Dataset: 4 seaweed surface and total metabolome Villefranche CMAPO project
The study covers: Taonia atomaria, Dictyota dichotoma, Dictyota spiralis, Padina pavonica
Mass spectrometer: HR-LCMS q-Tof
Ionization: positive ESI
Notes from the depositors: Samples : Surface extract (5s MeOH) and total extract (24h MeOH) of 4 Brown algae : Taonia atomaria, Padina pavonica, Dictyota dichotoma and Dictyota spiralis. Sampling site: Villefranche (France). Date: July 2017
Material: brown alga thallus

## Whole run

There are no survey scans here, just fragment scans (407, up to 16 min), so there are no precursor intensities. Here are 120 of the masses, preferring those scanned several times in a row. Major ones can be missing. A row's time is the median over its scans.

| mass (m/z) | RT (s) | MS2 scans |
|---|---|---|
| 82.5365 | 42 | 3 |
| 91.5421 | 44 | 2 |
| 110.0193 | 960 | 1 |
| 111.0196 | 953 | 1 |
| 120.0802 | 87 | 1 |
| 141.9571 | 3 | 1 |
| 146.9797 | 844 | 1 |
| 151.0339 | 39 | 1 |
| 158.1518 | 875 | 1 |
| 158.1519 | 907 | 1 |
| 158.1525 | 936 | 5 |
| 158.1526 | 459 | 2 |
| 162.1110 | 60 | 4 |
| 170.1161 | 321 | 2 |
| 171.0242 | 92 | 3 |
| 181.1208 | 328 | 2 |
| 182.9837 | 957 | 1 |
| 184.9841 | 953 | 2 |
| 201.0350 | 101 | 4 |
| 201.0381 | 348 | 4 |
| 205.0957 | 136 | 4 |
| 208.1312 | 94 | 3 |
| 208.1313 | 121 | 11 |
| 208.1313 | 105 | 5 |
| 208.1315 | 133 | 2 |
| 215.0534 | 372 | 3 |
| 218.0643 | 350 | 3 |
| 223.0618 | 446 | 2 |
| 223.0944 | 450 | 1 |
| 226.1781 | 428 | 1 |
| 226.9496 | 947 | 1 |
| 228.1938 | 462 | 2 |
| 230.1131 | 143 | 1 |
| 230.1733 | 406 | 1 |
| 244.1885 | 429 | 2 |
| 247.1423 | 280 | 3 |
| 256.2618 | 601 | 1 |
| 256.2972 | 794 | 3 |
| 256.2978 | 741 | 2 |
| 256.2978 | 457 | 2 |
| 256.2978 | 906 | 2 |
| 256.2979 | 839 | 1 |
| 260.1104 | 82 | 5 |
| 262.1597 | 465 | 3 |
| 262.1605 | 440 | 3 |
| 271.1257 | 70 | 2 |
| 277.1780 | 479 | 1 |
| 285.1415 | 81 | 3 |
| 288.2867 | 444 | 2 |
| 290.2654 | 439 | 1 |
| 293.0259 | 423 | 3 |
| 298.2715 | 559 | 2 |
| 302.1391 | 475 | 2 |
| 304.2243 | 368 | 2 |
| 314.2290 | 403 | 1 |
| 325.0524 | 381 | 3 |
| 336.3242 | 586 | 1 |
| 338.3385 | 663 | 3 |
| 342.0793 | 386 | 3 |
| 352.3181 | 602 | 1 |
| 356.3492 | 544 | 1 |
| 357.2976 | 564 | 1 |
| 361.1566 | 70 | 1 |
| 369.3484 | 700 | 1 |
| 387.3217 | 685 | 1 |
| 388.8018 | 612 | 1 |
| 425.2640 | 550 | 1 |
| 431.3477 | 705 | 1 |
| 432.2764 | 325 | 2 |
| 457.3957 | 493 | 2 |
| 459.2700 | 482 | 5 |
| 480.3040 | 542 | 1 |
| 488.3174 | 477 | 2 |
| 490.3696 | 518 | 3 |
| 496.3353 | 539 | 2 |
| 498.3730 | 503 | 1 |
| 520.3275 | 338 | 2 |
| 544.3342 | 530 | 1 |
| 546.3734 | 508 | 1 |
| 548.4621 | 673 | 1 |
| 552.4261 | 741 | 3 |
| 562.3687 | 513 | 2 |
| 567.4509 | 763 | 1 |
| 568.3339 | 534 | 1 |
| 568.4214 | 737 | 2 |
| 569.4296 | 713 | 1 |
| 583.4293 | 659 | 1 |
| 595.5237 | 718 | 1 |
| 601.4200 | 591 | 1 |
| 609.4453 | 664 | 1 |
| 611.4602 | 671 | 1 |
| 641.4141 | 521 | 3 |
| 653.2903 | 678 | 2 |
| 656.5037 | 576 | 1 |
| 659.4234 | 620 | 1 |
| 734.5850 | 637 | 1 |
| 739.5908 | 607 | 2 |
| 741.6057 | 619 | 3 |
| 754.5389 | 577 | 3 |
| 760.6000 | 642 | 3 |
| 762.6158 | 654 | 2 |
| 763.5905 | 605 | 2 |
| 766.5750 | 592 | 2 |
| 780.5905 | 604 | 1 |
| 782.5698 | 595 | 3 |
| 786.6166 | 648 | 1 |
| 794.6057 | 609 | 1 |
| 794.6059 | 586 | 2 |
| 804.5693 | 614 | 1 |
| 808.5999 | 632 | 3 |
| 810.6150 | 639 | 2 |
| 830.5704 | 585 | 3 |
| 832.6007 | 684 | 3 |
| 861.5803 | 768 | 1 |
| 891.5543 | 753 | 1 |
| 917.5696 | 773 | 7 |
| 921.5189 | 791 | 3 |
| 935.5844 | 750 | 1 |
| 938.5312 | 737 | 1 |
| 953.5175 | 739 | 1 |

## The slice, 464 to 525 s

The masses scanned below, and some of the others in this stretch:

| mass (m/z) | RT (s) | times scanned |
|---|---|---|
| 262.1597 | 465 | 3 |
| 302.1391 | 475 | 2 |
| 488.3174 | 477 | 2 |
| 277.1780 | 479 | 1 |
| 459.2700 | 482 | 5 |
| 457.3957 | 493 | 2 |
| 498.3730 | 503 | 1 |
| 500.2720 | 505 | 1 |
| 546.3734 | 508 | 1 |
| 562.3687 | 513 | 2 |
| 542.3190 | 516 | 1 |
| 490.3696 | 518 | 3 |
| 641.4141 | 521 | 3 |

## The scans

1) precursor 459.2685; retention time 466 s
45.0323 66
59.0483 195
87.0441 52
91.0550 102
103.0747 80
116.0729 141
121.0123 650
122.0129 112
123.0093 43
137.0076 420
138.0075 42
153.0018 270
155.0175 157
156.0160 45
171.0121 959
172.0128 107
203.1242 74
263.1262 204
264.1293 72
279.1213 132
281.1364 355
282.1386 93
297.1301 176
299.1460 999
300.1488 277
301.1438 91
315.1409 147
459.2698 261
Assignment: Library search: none. No confident formula. Fragments with one fitting formula: 87.0441 C4H7O2+, 59.0483 C3H7O+, 45.0323 C2H5O+.

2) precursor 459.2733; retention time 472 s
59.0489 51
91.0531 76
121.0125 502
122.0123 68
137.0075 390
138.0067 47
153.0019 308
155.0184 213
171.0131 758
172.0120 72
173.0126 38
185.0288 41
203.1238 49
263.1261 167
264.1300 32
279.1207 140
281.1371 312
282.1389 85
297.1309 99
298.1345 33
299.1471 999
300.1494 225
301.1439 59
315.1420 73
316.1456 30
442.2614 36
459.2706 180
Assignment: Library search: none. No confident formula. Fragments with one fitting formula: 91.0531 C7H7+, 59.0489 C3H7O+.

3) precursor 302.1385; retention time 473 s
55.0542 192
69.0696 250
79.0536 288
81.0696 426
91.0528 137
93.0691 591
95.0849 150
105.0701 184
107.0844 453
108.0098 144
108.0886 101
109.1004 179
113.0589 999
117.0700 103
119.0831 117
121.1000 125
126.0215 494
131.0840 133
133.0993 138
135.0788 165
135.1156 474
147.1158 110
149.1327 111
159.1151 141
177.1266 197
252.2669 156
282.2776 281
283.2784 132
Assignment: Tentative composition C14H24NO4S+.
Peaks: 55.0542 C4H7+; 69.0696 C5H9+; 79.0536 C6H7+; 81.0696 C6H9+; 91.0528 C7H7+; 93.0691 C7H9+; 95.0849 C7H11+; 105.0701 C8H9+; 107.0844 C8H11+; 108.0098 C2H6NO2S+; 109.1004 C8H13+; 113.0589 C6H9O2+; 117.0700 C9H9+; 121.1000 C9H13+; 126.0215 C2H8NO3S+; 131.0840 C10H11+; 135.0788 C9H11O+; 135.1156 C10H15+; 147.1158 C11H15+; 159.1151 C12H15+; 177.1266 C12H17O+

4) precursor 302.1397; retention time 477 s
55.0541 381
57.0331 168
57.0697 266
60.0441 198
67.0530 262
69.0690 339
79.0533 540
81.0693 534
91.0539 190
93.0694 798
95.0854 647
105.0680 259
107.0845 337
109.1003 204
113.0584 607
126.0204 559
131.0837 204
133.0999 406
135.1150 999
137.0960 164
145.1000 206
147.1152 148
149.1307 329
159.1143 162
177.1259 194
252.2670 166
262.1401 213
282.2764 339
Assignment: Tentative composition C14H24NO4S+.
Peaks: 55.0541 C4H7+; 57.0331 C3H5O+; 57.0697 C4H9+; 60.0441 C2H6NO+; 67.0530 C5H7+; 69.0690 C5H9+; 79.0533 C6H7+; 81.0693 C6H9+; 91.0539 C7H7+; 93.0694 C7H9+; 95.0854 C7H11+; 107.0845 C8H11+; 109.1003 C8H13+; 113.0584 C6H9O2+; 126.0204 C2H8NO3S+; 131.0837 C10H11+; 133.0999 C10H13+; 135.1150 C10H15+; 137.0960 C9H13O+; 145.1000 C11H13+; 147.1152 C11H15+; 149.1307 C11H17+; 177.1259 C12H17O+

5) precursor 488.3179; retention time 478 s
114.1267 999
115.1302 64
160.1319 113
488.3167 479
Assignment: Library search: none. Candidate ion formulas, none certain: C25H46NO8+ 0.72. Fragments with one fitting formula: 114.1267 C7H16N+.

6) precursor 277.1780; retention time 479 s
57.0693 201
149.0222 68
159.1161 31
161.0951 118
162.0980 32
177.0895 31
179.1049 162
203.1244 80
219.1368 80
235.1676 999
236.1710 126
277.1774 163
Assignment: Likely formula C17H24O3 ([M+H]+, ion C17H25O3+).
Candidates for C17H24O3 [M+H]+, with the chance of each: (2,6-ditert-butyl-4-formylphenyl) acetate, CC(=O)Oc1c(C(C)(C)C)cc(C=O)cc1C(C)(C)C: 38%; (2,4-ditert-butyl-6-formylphenyl) acetate, CC(=O)Oc1c(C=O)cc(C(C)(C)C)cc1C(C)(C)C: 5%; (3,6-ditert-butyl-2-formylphenyl) acetate, CC(=O)Oc1c(C(C)(C)C)ccc(C(C)(C)C)c1C=O: 3%; CC(=O)OC=C1C=C(C(C)(C)C)C(=O)C(C(C)(C)C)=C1: 3%; not listed: 51%
Peaks: 57.0693 C4H9+; 149.0222 C8H5O3+; 161.0951 C11H13O+; 179.1049 C11H15O2+ loss of C6H10O; 219.1368 C14H19O2+ loss of C3H6O; 235.1676 C15H23O2+ loss of C2H2O; 277.1774 precursor

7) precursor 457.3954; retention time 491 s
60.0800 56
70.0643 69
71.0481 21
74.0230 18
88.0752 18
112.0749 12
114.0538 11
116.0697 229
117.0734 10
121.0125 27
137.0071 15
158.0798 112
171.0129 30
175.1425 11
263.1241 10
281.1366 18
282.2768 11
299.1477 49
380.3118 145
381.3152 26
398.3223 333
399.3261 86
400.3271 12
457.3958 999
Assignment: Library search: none. Candidate ion formulas, none certain: C26H53N2O4+ 0.74. If right, neutral C26H52N2O4, [M+H]+. Assuming C26H53N2O4+: assigned product ions: 398.3223 C23H44NO4+, 380.3118 C23H42NO3+, 158.0798 C7H12NO3+, 116.0697 C5H10NO2+, 88.0752 C4H10NO+, 74.0230 C2H4NO2+, 71.0481 C4H7O+, 70.0643 C4H8N+, 60.0800 C3H10N+. Neutral losses: C3H9N to 398.3223.

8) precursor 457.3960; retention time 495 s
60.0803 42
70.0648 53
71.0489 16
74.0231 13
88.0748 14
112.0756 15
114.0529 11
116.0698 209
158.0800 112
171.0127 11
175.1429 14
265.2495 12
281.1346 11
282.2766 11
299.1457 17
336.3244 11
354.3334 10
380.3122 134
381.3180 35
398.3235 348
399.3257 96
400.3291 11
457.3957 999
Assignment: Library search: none. Candidate ion formulas, none certain: C26H53N2O4+ 0.81. If right, neutral C26H52N2O4, [M+H]+. Assuming C26H53N2O4+: peaks explained: 398.3235 C23H44NO4+, 380.3122 C23H42NO3+, 175.1429 C8H19N2O2+, 158.0800 C7H12NO3+, 116.0698 C5H10NO2+, 112.0756 C6H10NO+, 71.0489 C4H7O+, 70.0648 C4H8N+, 60.0803 C3H10N+. Neutral losses: C3H9N to 398.3235.

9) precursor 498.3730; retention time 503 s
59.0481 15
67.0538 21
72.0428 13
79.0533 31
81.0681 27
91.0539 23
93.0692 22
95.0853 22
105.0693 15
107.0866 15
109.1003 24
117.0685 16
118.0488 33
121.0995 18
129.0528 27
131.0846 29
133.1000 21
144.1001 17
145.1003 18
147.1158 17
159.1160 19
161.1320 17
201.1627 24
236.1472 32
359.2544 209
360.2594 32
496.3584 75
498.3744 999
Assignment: Fragments are those of a lyso-DGTS or lyso-DGTA betaine lipid. Mass fits LDGTS 18:2, C28H51NO6, as [M+H]+.
Peaks: 59.0481 C3H7O+; 67.0538 C5H7+; 79.0533 C6H7+; 91.0539 C7H7+; 93.0692 C7H9+; 95.0853 C7H11+; 105.0693 C8H9+; 109.1003 C8H13+; 117.0685 C9H9+; 118.0488 C4H8NO3+; 121.0995 C9H13+; 131.0846 C10H11+; 133.1000 C10H13+; 144.1001 C7H14NO2+; 145.1003 C11H13+; 147.1158 C11H15+; 159.1160 C12H15+; 161.1320 C12H17+; 201.1627 C15H21+; 236.1472 C10H22NO5+; 498.3744 precursor

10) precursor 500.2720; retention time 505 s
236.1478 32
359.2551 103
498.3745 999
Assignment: Ion formula C25H43NO7P+; adduct and structure open. Much of the strong signal is not assigned to this ion.

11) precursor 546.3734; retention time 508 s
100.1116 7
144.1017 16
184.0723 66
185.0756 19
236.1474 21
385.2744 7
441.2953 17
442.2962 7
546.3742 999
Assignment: Level 3: LDGTS 22:6 | C32H51NO6 | [M+H]+. Double-bond position and branching are not determined.
Peaks: 100.1116 C6H14N+; 144.1017 C7H14NO2+; 236.1474 C10H22NO5+; 441.2953 C28H41O4+; 546.3742 precursor

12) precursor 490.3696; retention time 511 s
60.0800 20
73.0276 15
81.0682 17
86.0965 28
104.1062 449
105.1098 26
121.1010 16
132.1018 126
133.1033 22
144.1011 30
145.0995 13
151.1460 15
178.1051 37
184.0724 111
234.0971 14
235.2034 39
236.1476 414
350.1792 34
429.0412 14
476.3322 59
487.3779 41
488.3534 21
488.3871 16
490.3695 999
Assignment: Likely LDGCC 16:0, CCCCCCCCCCCCCCCC(=O)OCC(O)COC(OCC[N+](C)(C)C)C(=O)[O-] or a close isomer (C26H51NO7, [M+H]+).
Candidates for C26H51NO7 [M+H]+, with the chance of each: LDGCC 16:0, CCCCCCCCCCCCCCCC(=O)OCC(O)COC(OCC[N+](C)(C)C)C(=O)[O-]: 31%; not listed: 69%
Peaks: 60.0800 C3H10N+; 86.0965 C5H12N+; 104.1062 C5H14NO+; 132.1018 C6H14NO2+; 144.1011 C7H14NO2+; 235.2034 C16H27O+; 236.1476 C10H22NO5+; 490.3695 precursor

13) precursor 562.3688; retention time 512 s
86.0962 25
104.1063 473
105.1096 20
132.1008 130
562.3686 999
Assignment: [M+H]+ of C32H51NO7; a weak lead is LDGCC 22:6, CCC=CCC=CCC=CCC=CCC=CCC=CCCC(=O)OCC(O)COC(OCC[N+](C)(C)C)C(=O)[O-] or something close to it.
Peaks: 86.0962 C5H12N+; 104.1063 C5H14NO+; 132.1008 C6H14NO2+; 562.3686 precursor

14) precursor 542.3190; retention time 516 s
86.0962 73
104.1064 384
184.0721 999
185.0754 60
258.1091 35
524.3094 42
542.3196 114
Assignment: Fragments are those of a lysophosphatidylcholine. Mass fits LPC 20:5, C28H48NO7P, as [M+H]+. Double-bond position and branching are not determined.
Peaks: 86.0962 C5H12N+; 104.1064 C5H14NO+; 184.0721 C5H15NO4P+; 524.3094 C28H47NO6P+ loss of H2O; 542.3196 precursor

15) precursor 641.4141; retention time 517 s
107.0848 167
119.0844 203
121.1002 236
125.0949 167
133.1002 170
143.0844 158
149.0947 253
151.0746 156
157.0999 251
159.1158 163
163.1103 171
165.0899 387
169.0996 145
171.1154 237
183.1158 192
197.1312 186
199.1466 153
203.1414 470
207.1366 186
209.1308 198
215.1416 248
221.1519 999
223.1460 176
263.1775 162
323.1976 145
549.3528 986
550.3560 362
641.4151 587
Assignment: Likely formula C42H56O5 ([M+H]+, ion C42H57O5+). This scan alone may not settle the call.
Candidates for C42H58O6 [M+H-H2O]+, with the chance of each: Fucoxanthin, CC(=O)OC1CC(C)(C)C(=C=CC(C)=CC=CC(C)=CC=CC=C(C)C=CC=C(C)C(=O)CC23OC2(C)CC(O)CC3(C)C)C(C)(O)C1: 18%; not listed: 82%
Peaks: 107.0848 C8H11+; 119.0844 C9H11+; 121.1002 C9H13+; 125.0949 C8H13O+; 133.1002 C10H13+; 143.0844 C11H11+; 149.0947 C10H13O+; 151.0746 C9H11O2+; 157.0999 C12H13+; 159.1158 C12H15+; 163.1103 C11H15O+; 165.0899 C10H13O2+; 169.0996 C13H13+; 171.1154 C13H15+; 183.1158 C14H15+; 197.1312 C15H17+; 199.1466 C15H19+; 203.1414 C14H19O+; 207.1366 C13H19O2+; 209.1308 C16H17+; 215.1416 C15H19O+; 221.1519 C14H21O2+; 223.1460 C17H19+; 263.1775 C20H23+; 323.1976 C22H27O2+; 549.3528 C35H49O5+ loss of C7H8; 641.4151 precursor

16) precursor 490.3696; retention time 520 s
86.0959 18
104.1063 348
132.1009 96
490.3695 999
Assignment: Likely LDGCC 16:0, CCCCCCCCCCCCCCCC(=O)OCC(O)COC(OCC[N+](C)(C)C)C(=O)[O-] or a close isomer (C26H51NO7, [M+H]+).
Peaks: 86.0959 C5H12N+; 104.1063 C5H14NO+; 132.1009 C6H14NO2+; 490.3695 precursor

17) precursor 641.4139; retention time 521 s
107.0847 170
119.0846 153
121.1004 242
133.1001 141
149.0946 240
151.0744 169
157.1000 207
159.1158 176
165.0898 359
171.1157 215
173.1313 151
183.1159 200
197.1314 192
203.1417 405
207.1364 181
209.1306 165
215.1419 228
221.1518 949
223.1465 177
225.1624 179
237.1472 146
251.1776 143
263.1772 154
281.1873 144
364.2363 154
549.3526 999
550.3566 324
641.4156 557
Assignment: Ion formula C42H57O5+; adduct and structure open.
Candidates for C42H58O6 [M+H-H2O]+, with the chance of each: Fucoxanthin, CC(=O)OC1CC(C)(C)C(=C=CC(C)=CC=CC(C)=CC=CC=C(C)C=CC=C(C)C(=O)CC23OC2(C)CC(O)CC3(C)C)C(C)(O)C1: 23%; not listed: 77%
Peaks: 107.0847 C8H11+; 119.0846 C9H11+; 121.1004 C9H13+; 133.1001 C10H13+; 149.0946 C10H13O+; 151.0744 C9H11O2+; 157.1000 C12H13+; 159.1158 C12H15+; 165.0898 C10H13O2+; 171.1157 C13H15+; 173.1313 C13H17+; 183.1159 C14H15+; 197.1314 C15H17+; 203.1417 C14H19O+; 207.1364 C13H19O2+; 209.1306 C16H17+; 215.1419 C15H19O+; 221.1518 C14H21O2+; 223.1465 C17H19+; 225.1624 C17H21+; 237.1472 C14H21O3+; 251.1776 C19H23+; 263.1772 C20H23+; 281.1873 C20H25O+; 364.2363 C25H32O2+•; 549.3526 C35H49O5+ loss of C7H8; 641.4156 precursor

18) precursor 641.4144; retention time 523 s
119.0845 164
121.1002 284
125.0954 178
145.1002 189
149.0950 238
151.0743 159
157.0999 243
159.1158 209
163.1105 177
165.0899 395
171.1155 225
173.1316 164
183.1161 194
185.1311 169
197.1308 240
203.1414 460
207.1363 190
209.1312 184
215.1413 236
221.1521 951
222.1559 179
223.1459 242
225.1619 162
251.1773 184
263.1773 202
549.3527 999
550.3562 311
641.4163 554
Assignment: Likely formula C42H56O5 ([M+H]+, ion C42H57O5+). This scan alone may not settle the call.
Candidates for C42H58O6 [M+H-H2O]+, with the chance of each: Fucoxanthin, CC(=O)OC1CC(C)(C)C(=C=CC(C)=CC=CC(C)=CC=CC=C(C)C=CC=C(C)C(=O)CC23OC2(C)CC(O)CC3(C)C)C(C)(O)C1: 18%; not listed: 82%
Peaks: 119.0845 C9H11+; 121.1002 C9H13+; 125.0954 C8H13O+; 145.1002 C11H13+; 149.0950 C10H13O+; 151.0743 C9H11O2+; 157.0999 C12H13+; 159.1158 C12H15+; 163.1105 C11H15O+; 165.0899 C10H13O2+; 171.1155 C13H15+; 173.1316 C13H17+; 183.1161 C14H15+; 185.1311 C14H17+; 197.1308 C15H17+; 203.1414 C14H19O+; 207.1363 C13H19O2+; 209.1312 C16H17+; 215.1413 C15H19O+; 221.1521 C14H21O2+; 223.1459 C17H19+; 225.1619 C17H21+; 251.1773 C19H23+; 263.1773 C20H23+; 549.3527 C35H49O5+ loss of C7H8; 641.4163 precursor

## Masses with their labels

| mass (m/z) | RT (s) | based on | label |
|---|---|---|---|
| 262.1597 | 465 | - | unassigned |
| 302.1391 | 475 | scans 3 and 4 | tentatively C14H24NO4S+ |
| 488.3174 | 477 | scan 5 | unassigned |
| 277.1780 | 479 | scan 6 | probably C17H24O3 [M+H]+ |
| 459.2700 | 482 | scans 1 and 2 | unassigned |
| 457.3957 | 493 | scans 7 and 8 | unassigned |
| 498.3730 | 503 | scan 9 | LDGTS 18:2, C28H51NO6 [M+H]+ |
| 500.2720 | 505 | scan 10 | probably C25H43NO7P+ (the spectrum may be mixed) |
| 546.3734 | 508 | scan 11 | LDGTS 22:6, C32H51NO6 [M+H]+ |
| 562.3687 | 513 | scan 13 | tentatively LDGCC 22:6 or an isomer, C32H51NO7 [M+H]+ |
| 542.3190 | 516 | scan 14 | LPC 20:5, C28H48NO7P [M+H]+ |
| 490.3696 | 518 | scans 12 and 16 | likely LDGCC 16:0 or an isomer, C26H51NO7 [M+H]+ |
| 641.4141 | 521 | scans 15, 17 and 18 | probably C42H56O5 [M+H]+ |